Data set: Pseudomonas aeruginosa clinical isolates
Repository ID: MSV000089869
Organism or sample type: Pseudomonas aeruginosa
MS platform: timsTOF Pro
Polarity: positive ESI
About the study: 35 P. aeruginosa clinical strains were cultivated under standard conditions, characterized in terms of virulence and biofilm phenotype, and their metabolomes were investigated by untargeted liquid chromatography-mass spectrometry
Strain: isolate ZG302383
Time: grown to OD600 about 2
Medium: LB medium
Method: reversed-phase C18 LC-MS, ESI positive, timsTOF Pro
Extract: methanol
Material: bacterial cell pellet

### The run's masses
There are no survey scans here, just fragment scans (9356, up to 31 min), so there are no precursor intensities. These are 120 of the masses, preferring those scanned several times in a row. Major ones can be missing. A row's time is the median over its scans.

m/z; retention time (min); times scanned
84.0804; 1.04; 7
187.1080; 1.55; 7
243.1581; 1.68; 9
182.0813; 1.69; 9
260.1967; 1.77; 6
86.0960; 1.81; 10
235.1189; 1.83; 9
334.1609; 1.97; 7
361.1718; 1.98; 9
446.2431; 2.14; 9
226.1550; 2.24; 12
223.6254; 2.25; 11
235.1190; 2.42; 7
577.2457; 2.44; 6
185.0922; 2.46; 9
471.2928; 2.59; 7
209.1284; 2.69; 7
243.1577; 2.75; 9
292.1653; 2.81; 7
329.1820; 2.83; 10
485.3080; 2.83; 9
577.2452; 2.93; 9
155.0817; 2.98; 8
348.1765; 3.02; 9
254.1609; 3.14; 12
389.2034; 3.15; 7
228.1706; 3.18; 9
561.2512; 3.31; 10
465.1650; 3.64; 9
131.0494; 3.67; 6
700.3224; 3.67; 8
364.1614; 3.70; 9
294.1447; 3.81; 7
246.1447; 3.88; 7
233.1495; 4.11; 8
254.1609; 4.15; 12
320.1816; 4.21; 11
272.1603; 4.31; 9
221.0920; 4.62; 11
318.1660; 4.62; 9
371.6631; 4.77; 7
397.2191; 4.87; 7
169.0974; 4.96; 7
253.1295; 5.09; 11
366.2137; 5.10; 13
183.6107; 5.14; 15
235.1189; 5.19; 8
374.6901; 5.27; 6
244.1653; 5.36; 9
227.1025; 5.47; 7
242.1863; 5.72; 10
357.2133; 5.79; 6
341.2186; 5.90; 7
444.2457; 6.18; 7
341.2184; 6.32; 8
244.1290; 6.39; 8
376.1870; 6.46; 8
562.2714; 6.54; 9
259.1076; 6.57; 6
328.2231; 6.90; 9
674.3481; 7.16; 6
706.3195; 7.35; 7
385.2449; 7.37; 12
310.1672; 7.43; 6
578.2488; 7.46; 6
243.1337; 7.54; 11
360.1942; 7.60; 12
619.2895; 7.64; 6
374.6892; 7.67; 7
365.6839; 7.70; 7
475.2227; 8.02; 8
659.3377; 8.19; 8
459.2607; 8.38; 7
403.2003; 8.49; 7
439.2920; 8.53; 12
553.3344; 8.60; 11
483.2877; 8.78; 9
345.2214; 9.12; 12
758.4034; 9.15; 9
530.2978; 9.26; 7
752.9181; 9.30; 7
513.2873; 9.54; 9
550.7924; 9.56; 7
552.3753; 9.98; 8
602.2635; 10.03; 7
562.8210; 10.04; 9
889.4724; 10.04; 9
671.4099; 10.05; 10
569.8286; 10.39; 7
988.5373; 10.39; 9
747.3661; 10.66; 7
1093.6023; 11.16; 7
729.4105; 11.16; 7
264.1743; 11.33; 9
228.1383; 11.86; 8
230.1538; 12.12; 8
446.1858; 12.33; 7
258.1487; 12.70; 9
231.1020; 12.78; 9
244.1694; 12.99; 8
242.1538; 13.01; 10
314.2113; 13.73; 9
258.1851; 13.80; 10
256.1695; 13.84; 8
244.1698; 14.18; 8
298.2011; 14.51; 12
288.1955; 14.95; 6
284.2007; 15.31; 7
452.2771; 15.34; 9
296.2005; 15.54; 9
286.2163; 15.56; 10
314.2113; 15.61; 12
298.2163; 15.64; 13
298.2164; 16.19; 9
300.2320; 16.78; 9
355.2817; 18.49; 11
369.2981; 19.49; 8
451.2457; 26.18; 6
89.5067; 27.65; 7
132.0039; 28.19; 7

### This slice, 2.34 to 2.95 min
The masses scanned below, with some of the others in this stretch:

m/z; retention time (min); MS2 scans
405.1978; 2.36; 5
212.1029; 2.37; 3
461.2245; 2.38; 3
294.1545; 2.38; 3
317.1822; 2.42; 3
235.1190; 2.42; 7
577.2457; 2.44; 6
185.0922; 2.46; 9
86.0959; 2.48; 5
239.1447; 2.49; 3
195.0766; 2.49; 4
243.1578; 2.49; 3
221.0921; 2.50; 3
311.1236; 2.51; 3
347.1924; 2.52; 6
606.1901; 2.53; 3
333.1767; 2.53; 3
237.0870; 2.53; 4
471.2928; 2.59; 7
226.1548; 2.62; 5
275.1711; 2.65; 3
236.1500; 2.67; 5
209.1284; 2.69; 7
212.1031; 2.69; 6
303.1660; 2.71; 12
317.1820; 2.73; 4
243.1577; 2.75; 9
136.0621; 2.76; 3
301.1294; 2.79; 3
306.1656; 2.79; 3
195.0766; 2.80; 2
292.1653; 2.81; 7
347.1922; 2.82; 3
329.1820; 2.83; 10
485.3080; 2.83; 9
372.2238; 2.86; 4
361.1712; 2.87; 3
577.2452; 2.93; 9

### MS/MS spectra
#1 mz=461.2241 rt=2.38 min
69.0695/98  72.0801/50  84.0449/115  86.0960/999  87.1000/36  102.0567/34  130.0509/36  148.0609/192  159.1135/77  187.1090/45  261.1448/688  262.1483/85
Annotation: Likely formula C19H32N4O9 ([M+H]+, ion C19H33N4O9+). Confidence 0.99.
Annotated peaks:
m/z 261.1448 C11H21N2O5+
m/z 159.1135 C7H15N2O2+
m/z 148.0609 C5H10NO4+
m/z 86.0960 C5H12N+
m/z 84.0449 C4H6NO+
m/z 72.0801 C4H10N+
m/z 69.0695 C5H9+

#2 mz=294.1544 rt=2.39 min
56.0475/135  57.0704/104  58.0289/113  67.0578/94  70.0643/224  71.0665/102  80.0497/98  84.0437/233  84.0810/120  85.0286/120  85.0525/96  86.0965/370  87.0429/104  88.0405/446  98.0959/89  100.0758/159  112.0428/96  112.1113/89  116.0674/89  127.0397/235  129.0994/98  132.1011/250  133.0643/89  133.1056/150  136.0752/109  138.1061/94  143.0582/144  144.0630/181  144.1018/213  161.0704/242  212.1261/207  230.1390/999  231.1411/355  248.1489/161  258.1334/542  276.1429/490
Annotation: Likely formula C12H23NO7 ([M+H]+, ion C12H24NO7+). Confidence 0.74.
Annotated peaks:
m/z 258.1334 C12H20NO5+
m/z 248.1489 C11H22NO5+
m/z 230.1390 C11H20NO4+
m/z 144.1018 C7H14NO2+
m/z 136.0752 C8H10NO+
m/z 133.0643 C9H9O+
m/z 127.0397 C6H7O3+
m/z 112.1113 C7H14N+
m/z 100.0758 C5H10NO+
m/z 98.0959 C6H12N+
m/z 86.0965 C5H12N+
m/z 85.0286 C4H5O2+
m/z 84.0810 C5H10N+
m/z 84.0437 C4H6NO+
m/z 80.0497 C5H6N+
m/z 70.0643 C4H8N+
m/z 58.0289 C2H4NO+
m/z 57.0704 C4H9+

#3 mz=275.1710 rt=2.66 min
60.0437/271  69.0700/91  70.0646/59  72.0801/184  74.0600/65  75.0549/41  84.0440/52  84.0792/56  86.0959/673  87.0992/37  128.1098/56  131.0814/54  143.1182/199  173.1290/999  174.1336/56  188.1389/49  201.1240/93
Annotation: Likely formula C11H22N4O4 ([M+H]+, ion C11H23N4O4+). Confidence 0.98.
Annotated peaks:
m/z 201.1240 C9H17N2O3+
m/z 188.1389 C8H18N3O2+
m/z 173.1290 C8H17N2O2+
m/z 143.1182 C7H15N2O+
m/z 131.0814 C5H11N2O2+
m/z 86.0959 C5H12N+
m/z 84.0440 C4H6NO+
m/z 75.0549 C2H7N2O+
m/z 74.0600 C3H8NO+
m/z 72.0801 C4H10N+
m/z 70.0646 C4H8N+
m/z 69.0700 C5H9+
m/z 60.0437 C2H6NO+
Chance of each structure for C11H22N4O4 [M+H]+:
CCC(C)C(NC(=O)C(N)CO)C(=O)NCC(N)=O (in silico) (16%)
CC(C)CC(NC(=O)C(N)CO)C(=O)NCC(N)=O (10%)
something else (74%)

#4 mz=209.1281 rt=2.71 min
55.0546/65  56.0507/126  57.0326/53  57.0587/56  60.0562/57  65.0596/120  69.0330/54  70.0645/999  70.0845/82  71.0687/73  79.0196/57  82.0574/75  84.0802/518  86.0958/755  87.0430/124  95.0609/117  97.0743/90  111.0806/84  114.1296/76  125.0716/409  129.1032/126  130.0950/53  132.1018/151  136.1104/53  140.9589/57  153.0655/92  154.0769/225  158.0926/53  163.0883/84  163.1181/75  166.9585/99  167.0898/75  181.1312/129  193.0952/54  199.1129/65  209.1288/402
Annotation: The ion is C11H17N2O2+. Confidence 0.99. Class: Carboxylic acids and derivatives.
Annotated peaks:
m/z 209.1288 C11H17N2O2+ precursor
m/z 153.0655 C7H9N2O2+
m/z 132.1018 C6H14NO2+
m/z 129.1032 C6H13N2O+
m/z 125.0716 C6H9N2O+
m/z 111.0806 C7H11O+
m/z 95.0609 C5H7N2+
m/z 86.0958 C5H12N+
m/z 84.0802 C5H10N+
m/z 70.0645 C4H8N+
m/z 69.0330 C4H5O+
m/z 57.0326 C3H5O+
m/z 55.0546 C4H7+

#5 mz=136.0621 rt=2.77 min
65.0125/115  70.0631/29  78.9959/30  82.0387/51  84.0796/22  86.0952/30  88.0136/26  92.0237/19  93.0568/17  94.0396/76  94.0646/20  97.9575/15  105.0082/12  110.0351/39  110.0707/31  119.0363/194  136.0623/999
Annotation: The ion is C5H6N5+.

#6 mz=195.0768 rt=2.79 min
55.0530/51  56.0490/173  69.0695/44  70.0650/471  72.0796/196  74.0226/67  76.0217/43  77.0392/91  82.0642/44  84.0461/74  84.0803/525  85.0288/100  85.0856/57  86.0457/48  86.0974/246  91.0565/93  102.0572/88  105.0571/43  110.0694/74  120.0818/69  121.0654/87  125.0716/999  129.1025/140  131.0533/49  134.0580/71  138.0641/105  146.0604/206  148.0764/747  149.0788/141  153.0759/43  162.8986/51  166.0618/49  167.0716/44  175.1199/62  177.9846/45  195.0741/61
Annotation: Best ion formula, uncertain: C9H11N2O3+.

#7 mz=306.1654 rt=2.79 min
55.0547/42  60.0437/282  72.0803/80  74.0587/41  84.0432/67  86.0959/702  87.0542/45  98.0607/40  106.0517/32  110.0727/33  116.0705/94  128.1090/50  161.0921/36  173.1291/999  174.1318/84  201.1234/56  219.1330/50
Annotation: Likely formula C12H23N3O6 ([M+H]+, ion C12H24N3O6+). Confidence 0.96.
Annotated peaks:
m/z 201.1234 C9H17N2O3+
m/z 173.1291 C8H17N2O2+
m/z 116.0705 C5H10NO2+
m/z 98.0607 C5H8NO+
m/z 86.0959 C5H12N+
m/z 72.0803 C4H10N+
m/z 60.0437 C2H6NO+
m/z 55.0547 C4H7+
Chance of each structure for C12H23N3O6 [M+H]+:
Ser-Leu-Ser, CC(C)CC(NC(=O)C(N)CO)C(=O)NC(CO)C(=O)O (16%)
Ser-Ile-Ser, CCC(C)C(NC(=O)C(N)CO)C(=O)NC(CO)C(=O)O (4%)
something else (80%)

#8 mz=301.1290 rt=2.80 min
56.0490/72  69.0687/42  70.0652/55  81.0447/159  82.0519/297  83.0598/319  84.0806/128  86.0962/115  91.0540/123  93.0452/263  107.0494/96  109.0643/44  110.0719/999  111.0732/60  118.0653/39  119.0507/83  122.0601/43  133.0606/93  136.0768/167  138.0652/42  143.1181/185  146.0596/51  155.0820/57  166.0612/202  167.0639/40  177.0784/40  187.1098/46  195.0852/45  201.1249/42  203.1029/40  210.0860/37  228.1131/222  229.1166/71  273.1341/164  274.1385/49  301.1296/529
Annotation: Likely formula C15H16N4O3 ([M+H]+, ion C15H17N4O3+). Confidence 0.88.
Annotated peaks:
m/z 301.1296 C15H17N4O3+ precursor
m/z 273.1341 C14H17N4O2+
m/z 228.1131 C13H14N3O+
m/z 166.0612 C7H8N3O2+
m/z 155.0820 C7H11N2O2+
m/z 146.0596 C9H8NO+
m/z 136.0768 C8H10NO+
m/z 133.0606 C4H9N2O3+
m/z 122.0601 C7H8NO+
m/z 110.0719 C5H8N3+
m/z 109.0643 C7H9O+
m/z 107.0494 C7H7O+
m/z 93.0452 C5H5N2+
m/z 91.0540 C7H7+
m/z 86.0962 C5H12N+
m/z 84.0806 C5H10N+
m/z 83.0598 C4H7N2+
m/z 81.0447 C4H5N2+
m/z 70.0652 C4H8N+
m/z 56.0490 C3H6N+
Chance of each structure:
O=C1NC(Cc2cnc[nH]2)C(=O)NC1Cc1ccc(O)cc1 as [M+H]+ (in silico) (19%)
YH dipeptide, NC(Cc1ccc(O)cc1)C(=O)NC(Cc1cnc[nH]1)C(=O)O as [M+H-H2O]+ (5%)
something else (76%)

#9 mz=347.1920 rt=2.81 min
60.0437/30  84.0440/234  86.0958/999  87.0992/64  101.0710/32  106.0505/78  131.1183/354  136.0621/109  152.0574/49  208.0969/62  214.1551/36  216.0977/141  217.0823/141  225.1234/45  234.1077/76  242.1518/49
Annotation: [M+H]+ of C14H26N4O6; a weak lead is Leu-Gln-Ser, CC(C)CC(N)C(=O)NC(CCC(N)=O)C(=O)NC(CO)C(=O)O or something close to it. Confidence 0.51.
Annotated peaks:
m/z 225.1234 C11H17N2O3+
m/z 217.0823 C8H13N2O5+
m/z 216.0977 C8H14N3O4+
m/z 208.0969 C11H14NO3+
m/z 131.1183 C6H15N2O+
m/z 106.0505 C3H8NO3+
m/z 86.0958 C5H12N+
m/z 84.0440 C4H6NO+
Chance of each structure for C14H26N4O6 [M+H]+:
Leu-Gln-Ser, CC(C)CC(N)C(=O)NC(CCC(N)=O)C(=O)NC(CO)C(=O)O (36%)
Ile-Gln-Ser, CCC(C)C(N)C(=O)NC(CCC(N)=O)C(=O)NC(CO)C(=O)O (9%)
something else (55%)

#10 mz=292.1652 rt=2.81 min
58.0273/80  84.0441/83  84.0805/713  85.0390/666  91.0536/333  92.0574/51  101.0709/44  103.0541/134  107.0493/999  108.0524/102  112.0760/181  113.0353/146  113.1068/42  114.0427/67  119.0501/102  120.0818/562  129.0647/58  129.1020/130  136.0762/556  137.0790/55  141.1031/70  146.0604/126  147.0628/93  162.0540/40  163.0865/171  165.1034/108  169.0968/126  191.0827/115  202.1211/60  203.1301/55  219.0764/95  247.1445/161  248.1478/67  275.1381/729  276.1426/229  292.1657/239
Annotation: Likely formula C15H21N3O3 ([M+H]+, ion C15H22N3O3+). Confidence 0.93. Class: Carboxylic acids and derivatives.
Annotated peaks:
m/z 292.1657 C15H22N3O3+ precursor
m/z 247.1445 C14H19N2O2+
m/z 219.0764 C11H11N2O3+
m/z 191.0827 C10H11N2O2+
m/z 169.0968 C8H13N2O2+
m/z 165.1034 C9H13N2O+
m/z 163.0865 C9H11N2O+
m/z 146.0604 C9H8NO+
m/z 141.1031 C7H13N2O+
m/z 136.0762 C8H10NO+
m/z 129.1020 C6H13N2O+
m/z 120.0818 C8H10N+
m/z 119.0501 C8H7O+
m/z 113.1068 C6H13N2+
m/z 113.0353 C4H5N2O2+
m/z 112.0760 C6H10NO+
m/z 107.0493 C7H7O+
m/z 103.0541 C8H7+
m/z 101.0709 C4H9N2O+
m/z 91.0536 C7H7+
m/z 85.0390 C3H5N2O+
m/z 84.0805 C5H10N+
m/z 84.0441 C4H6NO+

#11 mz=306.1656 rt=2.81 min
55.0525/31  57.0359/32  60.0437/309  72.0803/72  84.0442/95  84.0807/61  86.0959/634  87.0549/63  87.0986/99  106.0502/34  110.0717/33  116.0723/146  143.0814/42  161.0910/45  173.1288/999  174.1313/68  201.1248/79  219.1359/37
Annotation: Likely formula C12H23N3O6 ([M+H]+, ion C12H24N3O6+). Confidence 0.96.
Annotated peaks:
m/z 173.1288 C8H17N2O2+
m/z 143.0814 C6H11N2O2+
m/z 87.0549 C3H7N2O+
m/z 86.0959 C5H12N+
m/z 84.0807 C5H10N+
m/z 84.0442 C4H6NO+
m/z 72.0803 C4H10N+
m/z 60.0437 C2H6NO+
Chance of each structure for C12H23N3O6 [M+H]+:
Ser-Leu-Ser, CC(C)CC(NC(=O)C(N)CO)C(=O)NC(CO)C(=O)O (16%)
Ser-Ile-Ser, CCC(C)C(NC(=O)C(N)CO)C(=O)NC(CO)C(=O)O (4%)
something else (80%)

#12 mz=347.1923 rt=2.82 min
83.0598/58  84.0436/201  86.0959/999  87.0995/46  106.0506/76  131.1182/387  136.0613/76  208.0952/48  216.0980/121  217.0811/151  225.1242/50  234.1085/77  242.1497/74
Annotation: [M+H]+ of C14H26N4O6; a weak lead is Ile-Gln-Ser, CCC(C)C(N)C(=O)NC(CCC(N)=O)C(=O)NC(CO)C(=O)O or something close to it. Confidence 0.51.
Annotated peaks:
m/z 242.1497 C11H20N3O3+
m/z 234.1085 C8H16N3O5+
m/z 225.1242 C11H17N2O3+
m/z 216.0980 C8H14N3O4+
m/z 136.0613 C4H10NO4+
m/z 131.1182 C6H15N2O+
m/z 106.0506 C3H8NO3+
m/z 86.0959 C5H12N+
m/z 83.0598 C4H7N2+
Chance of each structure for C14H26N4O6 [M+H]+:
Ile-Gln-Ser, CCC(C)C(N)C(=O)NC(CCC(N)=O)C(=O)NC(CO)C(=O)O (20%)
Leu-Gln-Ser, CC(C)CC(N)C(=O)NC(CCC(N)=O)C(=O)NC(CO)C(=O)O (12%)
something else (68%)

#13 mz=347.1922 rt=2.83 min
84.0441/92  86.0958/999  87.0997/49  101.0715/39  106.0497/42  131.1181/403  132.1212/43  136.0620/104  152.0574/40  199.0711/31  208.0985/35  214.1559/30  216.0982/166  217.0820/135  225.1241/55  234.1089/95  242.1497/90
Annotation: [M+H]+ of C14H26N4O6; a weak lead is Leu-Gln-Ser, CC(C)CC(N)C(=O)NC(CCC(N)=O)C(=O)NC(CO)C(=O)O or something close to it. Confidence 0.51.
Annotated peaks:
m/z 242.1497 C11H20N3O3+
m/z 234.1089 C8H16N3O5+
m/z 225.1241 C11H17N2O3+
m/z 217.0820 C8H13N2O5+
m/z 216.0982 C8H14N3O4+
m/z 131.1181 C6H15N2O+
m/z 106.0497 C3H8NO3+
m/z 86.0958 C5H12N+
m/z 84.0441 C4H6NO+
Chance of each structure for C14H26N4O6 [M+H]+:
Leu-Gln-Ser, CC(C)CC(N)C(=O)NC(CCC(N)=O)C(=O)NC(CO)C(=O)O (36%)
Ile-Gln-Ser, CCC(C)C(N)C(=O)NC(CCC(N)=O)C(=O)NC(CO)C(=O)O (9%)
something else (55%)

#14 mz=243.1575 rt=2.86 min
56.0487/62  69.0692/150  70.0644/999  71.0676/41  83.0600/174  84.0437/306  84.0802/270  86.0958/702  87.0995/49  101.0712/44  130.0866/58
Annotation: By mass alone: 86.0958 C5H12N+, 84.0802 C5H10N+, 83.0600 C4H7N2+. Often a marker: 86.0958 (leucine or isoleucine immonium), 84.0802 (lysine or pipecolate immonium); isomers are possible.

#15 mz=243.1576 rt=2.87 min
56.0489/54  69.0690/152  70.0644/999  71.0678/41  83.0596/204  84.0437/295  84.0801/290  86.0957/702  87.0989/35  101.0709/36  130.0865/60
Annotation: By mass alone: 56.0489 C3H6N+.

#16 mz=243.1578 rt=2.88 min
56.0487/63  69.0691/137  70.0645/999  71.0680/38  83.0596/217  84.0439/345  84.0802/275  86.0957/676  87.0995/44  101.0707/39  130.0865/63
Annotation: By mass alone: 84.0802 C5H10N+, 70.0645 C4H8N+. Often a marker: 84.0802 (lysine or pipecolate immonium), 70.0645 (proline immonium); isomers are possible.

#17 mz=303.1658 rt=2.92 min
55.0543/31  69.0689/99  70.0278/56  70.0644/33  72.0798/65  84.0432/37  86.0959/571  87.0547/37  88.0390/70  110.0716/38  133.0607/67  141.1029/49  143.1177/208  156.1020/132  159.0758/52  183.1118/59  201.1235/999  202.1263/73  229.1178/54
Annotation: Likely formula C12H22N4O5 ([M+H]+, ion C12H23N4O5+). Confidence 0.99.
Annotated peaks:
m/z 229.1178 C10H17N2O4+
m/z 201.1235 C9H17N2O3+
m/z 159.0758 C6H11N2O3+
m/z 156.1020 C8H14NO2+
m/z 143.1177 C7H15N2O+
m/z 141.1029 C7H13N2O+
m/z 133.0607 C4H9N2O3+
m/z 88.0390 C3H6NO2+
m/z 86.0959 C5H12N+

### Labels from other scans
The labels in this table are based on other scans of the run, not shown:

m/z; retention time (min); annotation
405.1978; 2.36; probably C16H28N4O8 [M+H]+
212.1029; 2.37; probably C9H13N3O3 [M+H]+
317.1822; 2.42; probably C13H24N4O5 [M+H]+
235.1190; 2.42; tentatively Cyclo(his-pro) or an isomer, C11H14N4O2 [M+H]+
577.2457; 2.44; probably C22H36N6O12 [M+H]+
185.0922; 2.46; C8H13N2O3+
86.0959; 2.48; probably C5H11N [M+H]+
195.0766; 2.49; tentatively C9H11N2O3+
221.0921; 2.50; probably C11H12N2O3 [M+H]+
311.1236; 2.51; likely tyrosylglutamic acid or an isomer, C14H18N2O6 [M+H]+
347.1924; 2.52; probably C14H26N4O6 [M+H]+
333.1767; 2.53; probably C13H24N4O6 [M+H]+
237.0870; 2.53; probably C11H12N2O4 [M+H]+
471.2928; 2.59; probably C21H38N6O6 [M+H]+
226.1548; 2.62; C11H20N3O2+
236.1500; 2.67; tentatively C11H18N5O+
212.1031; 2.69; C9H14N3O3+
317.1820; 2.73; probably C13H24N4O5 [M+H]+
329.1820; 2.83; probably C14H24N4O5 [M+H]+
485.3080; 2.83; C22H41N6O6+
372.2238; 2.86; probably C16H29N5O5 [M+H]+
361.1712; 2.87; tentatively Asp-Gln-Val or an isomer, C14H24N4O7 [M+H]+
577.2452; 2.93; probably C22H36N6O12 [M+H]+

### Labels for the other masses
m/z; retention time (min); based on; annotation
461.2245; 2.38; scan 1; probably C19H32N4O9 [M+H]+
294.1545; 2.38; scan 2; probably C12H23NO7 [M+H]+
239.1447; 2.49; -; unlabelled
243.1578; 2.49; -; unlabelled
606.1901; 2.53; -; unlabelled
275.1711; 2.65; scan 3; probably C11H22N4O4 [M+H]+
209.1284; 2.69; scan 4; C11H17N2O2+
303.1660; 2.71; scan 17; probably C12H22N4O5 [M+H]+
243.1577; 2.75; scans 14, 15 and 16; unlabelled
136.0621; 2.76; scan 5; probably C5H6N5+
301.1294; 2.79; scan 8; probably C15H16N4O3 [M+H]+
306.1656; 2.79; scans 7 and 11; probably C12H23N3O6 [M+H]+
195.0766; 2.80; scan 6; tentatively C9H11N2O3+
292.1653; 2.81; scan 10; probably C15H21N3O3 [M+H]+
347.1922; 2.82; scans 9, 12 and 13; tentatively Leu-Gln-Ser or an isomer, C14H26N4O6 [M+H]+